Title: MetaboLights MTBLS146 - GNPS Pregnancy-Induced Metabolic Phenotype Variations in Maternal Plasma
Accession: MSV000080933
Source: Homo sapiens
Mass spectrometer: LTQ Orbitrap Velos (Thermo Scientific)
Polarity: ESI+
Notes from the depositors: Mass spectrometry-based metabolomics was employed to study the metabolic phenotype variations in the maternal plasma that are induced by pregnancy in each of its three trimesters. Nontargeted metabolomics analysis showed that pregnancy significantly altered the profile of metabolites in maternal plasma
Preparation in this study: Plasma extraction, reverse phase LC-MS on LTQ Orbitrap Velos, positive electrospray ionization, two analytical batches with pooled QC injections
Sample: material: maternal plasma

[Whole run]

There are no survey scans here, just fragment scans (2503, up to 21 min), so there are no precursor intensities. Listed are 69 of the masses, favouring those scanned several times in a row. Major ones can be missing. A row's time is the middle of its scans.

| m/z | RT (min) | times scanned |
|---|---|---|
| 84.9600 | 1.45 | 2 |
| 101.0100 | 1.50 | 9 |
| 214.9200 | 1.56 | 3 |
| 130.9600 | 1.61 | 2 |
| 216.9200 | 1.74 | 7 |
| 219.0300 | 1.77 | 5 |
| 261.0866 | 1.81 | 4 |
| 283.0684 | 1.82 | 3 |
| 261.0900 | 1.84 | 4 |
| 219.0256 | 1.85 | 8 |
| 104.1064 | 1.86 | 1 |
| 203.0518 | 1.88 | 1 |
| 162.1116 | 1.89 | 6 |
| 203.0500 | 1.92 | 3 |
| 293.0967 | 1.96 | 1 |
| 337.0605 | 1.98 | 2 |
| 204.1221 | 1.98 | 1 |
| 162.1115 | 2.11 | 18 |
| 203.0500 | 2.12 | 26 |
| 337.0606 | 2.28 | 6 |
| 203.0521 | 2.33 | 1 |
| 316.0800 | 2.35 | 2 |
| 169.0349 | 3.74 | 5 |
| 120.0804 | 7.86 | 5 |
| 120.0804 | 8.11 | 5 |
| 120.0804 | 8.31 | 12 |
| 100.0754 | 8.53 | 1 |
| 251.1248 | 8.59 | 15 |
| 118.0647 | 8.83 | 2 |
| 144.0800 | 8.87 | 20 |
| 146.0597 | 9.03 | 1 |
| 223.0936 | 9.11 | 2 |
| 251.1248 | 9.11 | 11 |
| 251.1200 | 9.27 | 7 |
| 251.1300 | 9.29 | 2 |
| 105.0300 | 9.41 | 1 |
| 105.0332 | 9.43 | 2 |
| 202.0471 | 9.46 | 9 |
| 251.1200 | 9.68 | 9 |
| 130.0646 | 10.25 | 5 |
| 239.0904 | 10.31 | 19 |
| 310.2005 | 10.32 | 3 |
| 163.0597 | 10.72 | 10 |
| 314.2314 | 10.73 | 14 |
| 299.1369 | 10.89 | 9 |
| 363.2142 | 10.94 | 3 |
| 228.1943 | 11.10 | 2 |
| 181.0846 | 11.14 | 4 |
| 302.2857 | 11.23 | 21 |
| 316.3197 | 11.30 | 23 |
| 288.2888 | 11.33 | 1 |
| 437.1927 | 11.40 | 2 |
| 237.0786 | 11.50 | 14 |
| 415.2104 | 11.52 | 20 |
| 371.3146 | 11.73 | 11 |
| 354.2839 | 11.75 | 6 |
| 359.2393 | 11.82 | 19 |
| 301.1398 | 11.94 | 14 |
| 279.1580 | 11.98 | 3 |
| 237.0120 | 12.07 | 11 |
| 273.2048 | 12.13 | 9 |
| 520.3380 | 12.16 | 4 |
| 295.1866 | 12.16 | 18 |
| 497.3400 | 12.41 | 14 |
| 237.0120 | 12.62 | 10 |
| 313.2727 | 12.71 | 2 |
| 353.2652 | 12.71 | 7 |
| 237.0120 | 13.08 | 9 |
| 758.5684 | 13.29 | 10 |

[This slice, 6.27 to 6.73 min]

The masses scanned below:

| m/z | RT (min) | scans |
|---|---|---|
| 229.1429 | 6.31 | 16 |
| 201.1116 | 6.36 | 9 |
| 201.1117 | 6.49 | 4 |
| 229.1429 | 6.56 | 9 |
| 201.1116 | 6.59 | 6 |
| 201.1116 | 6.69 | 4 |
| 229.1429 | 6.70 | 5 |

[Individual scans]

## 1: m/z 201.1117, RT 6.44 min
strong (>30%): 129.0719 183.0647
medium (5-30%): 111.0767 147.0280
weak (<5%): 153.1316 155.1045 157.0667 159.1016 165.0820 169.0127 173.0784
Ion formula probably C10H17O4+. This scan alone may not settle the call. Much of the strong signal is not assigned to this ion.

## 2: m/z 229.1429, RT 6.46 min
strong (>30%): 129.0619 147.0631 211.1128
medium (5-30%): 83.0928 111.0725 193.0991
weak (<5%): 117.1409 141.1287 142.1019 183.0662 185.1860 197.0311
Composition C12H21O4+; not identified further. This scan alone may not settle the call. Much of the strong signal is not assigned to this ion.

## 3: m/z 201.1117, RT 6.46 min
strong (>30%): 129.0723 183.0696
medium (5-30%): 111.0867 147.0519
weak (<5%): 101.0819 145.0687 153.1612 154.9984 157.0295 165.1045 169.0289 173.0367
Ion formula probably C10H17O4+. This scan alone may not settle the call. Much of the strong signal is not assigned to this ion.

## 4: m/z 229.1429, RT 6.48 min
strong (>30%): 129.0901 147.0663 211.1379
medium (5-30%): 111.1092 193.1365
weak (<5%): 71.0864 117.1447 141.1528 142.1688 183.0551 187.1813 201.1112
Ion formula probably C12H21O4+. This scan alone may not settle the call. Much of the strong signal is not assigned to this ion.

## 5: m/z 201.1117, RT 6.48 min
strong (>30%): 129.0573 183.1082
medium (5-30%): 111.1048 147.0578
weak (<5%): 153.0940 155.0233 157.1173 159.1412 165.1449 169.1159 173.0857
Ion formula probably C10H17O4+. This scan alone may not settle the call. Much of the strong signal is not assigned to this ion.

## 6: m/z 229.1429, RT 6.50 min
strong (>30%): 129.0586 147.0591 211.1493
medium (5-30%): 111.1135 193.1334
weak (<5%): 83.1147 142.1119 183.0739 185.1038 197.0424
Composition C12H21O4+; not identified further. This scan alone may not settle the call. Much of the strong signal is not assigned to this ion.

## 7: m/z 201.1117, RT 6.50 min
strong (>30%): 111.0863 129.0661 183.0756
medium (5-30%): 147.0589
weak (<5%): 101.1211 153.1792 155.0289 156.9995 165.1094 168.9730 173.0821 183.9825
Ion formula probably C10H17O4+. This scan alone may not settle the call. Much of the strong signal is not assigned to this ion.

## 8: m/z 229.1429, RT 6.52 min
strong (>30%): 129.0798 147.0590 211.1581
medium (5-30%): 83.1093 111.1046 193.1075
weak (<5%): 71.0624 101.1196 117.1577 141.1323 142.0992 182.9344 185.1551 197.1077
Ion formula probably C12H21O4+. This scan alone may not settle the call. Much of the strong signal is not assigned to this ion.

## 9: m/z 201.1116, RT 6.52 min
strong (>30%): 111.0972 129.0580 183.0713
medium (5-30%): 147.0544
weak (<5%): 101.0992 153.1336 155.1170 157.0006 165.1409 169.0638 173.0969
Ion formula probably C10H17O4+. This scan alone may not settle the call. Much of the strong signal is not assigned to this ion.

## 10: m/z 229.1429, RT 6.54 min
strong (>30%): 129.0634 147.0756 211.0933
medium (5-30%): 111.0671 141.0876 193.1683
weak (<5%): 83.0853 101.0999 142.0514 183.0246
Ion formula probably C12H21O4+. This scan alone may not settle the call. Much of the strong signal is not assigned to this ion.

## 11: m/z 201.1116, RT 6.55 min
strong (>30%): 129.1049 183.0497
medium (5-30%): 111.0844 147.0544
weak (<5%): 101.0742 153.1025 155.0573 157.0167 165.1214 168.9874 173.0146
Ion formula probably C10H17O4+. This scan alone may not settle the call. Much of the strong signal is not assigned to this ion.

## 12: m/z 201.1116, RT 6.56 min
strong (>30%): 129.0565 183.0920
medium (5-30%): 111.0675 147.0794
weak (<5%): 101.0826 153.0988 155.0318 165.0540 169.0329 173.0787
Ion formula probably C10H17O4+. This scan alone may not settle the call. Much of the strong signal is not assigned to this ion.

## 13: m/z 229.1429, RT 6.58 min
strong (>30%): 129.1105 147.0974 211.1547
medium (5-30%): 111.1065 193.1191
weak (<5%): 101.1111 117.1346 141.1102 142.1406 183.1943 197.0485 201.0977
Ion formula probably C12H21O4+. This scan alone may not settle the call. Much of the strong signal is not assigned to this ion.

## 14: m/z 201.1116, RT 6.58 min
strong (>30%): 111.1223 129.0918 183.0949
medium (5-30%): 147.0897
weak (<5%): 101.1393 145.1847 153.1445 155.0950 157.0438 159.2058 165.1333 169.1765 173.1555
Ion formula probably C10H17O4+. This scan alone may not settle the call. Much of the strong signal is not assigned to this ion.

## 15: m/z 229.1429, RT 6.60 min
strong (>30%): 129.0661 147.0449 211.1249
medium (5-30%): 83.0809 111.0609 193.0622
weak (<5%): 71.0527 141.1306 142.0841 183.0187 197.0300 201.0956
Ion formula probably C12H21O4+. This scan alone may not settle the call. Much of the strong signal is not assigned to this ion.

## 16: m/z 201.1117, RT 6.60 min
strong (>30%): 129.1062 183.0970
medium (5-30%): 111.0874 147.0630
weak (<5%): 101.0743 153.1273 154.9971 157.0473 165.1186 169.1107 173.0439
Ion formula probably C10H17O4+. This scan alone may not settle the call. Much of the strong signal is not assigned to this ion.

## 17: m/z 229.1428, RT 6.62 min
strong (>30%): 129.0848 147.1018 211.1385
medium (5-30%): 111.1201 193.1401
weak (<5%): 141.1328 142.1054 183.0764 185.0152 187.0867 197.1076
Ion formula probably C12H21O4+. This scan alone may not settle the call. Much of the strong signal is not assigned to this ion.

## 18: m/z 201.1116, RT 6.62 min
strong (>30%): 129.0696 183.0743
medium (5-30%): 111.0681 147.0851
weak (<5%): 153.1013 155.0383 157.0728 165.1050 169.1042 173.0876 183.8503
Ion formula probably C10H17O4+. This scan alone may not settle the call. Much of the strong signal is not assigned to this ion.

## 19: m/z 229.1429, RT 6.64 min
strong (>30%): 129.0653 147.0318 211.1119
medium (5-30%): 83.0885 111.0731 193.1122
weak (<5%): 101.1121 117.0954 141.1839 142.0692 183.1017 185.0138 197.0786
Ion formula probably C12H21O4+. This scan alone may not settle the call. Much of the strong signal is not assigned to this ion.

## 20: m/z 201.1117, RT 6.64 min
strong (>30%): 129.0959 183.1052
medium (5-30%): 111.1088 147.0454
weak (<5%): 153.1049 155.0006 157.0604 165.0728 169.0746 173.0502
Ion formula probably C10H17O4+. This scan alone may not settle the call. Much of the strong signal is not assigned to this ion.

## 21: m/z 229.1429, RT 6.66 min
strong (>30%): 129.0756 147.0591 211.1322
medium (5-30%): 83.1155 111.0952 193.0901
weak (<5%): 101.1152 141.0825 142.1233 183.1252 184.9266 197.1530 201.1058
Ion formula probably C12H21O4+. This scan alone may not settle the call.
Peak formulas, by exact mass:
m/z 211.1322 C12H19O3+ loss of H2O

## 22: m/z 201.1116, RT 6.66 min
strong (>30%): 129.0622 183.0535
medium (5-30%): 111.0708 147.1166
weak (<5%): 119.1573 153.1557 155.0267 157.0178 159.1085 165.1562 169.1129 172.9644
Ion formula probably C10H17O4+. This scan alone may not settle the call. Much of the strong signal is not assigned to this ion.

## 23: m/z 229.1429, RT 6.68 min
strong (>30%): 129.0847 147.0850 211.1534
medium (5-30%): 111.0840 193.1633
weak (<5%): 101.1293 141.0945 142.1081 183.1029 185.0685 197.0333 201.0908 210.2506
Ion formula probably C12H21O4+. This scan alone may not settle the call. Much of the strong signal is not assigned to this ion.

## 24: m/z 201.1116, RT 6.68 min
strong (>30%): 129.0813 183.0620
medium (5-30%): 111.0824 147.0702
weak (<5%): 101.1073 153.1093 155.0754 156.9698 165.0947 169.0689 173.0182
Ion formula probably C10H17O4+. This scan alone may not settle the call. Much of the strong signal is not assigned to this ion.

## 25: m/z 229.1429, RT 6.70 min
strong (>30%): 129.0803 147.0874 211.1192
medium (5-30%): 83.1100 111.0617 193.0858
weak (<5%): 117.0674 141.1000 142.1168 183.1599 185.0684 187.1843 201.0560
Composition C12H21O4+; not identified further. This scan alone may not settle the call. Much of the strong signal is not assigned to this ion.

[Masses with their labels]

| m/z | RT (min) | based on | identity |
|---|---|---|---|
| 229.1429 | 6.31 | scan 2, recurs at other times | probably C12H21O4+ (the spectrum may be mixed) (perhaps background, or a peak's tail) |
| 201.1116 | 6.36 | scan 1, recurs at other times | tentatively C10H17O4+ (the spectrum may be mixed) (perhaps background, or a peak's tail) |
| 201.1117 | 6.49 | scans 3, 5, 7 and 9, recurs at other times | tentatively C10H17O4+ (the spectrum may be mixed) (perhaps background, or a peak's tail) |
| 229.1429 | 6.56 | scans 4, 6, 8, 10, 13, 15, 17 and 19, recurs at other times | tentatively C12H21O4+ (the spectrum may be mixed) (perhaps background, or a peak's tail) |
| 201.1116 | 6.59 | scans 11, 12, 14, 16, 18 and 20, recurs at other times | tentatively C10H17O4+ (the spectrum may be mixed) (perhaps background, or a peak's tail) |
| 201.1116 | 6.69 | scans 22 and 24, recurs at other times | tentatively C10H17O4+ (the spectrum may be mixed) (perhaps background, or a peak's tail) |
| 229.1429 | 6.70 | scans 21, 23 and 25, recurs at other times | tentatively C12H21O4+ (perhaps background, or a peak's tail) |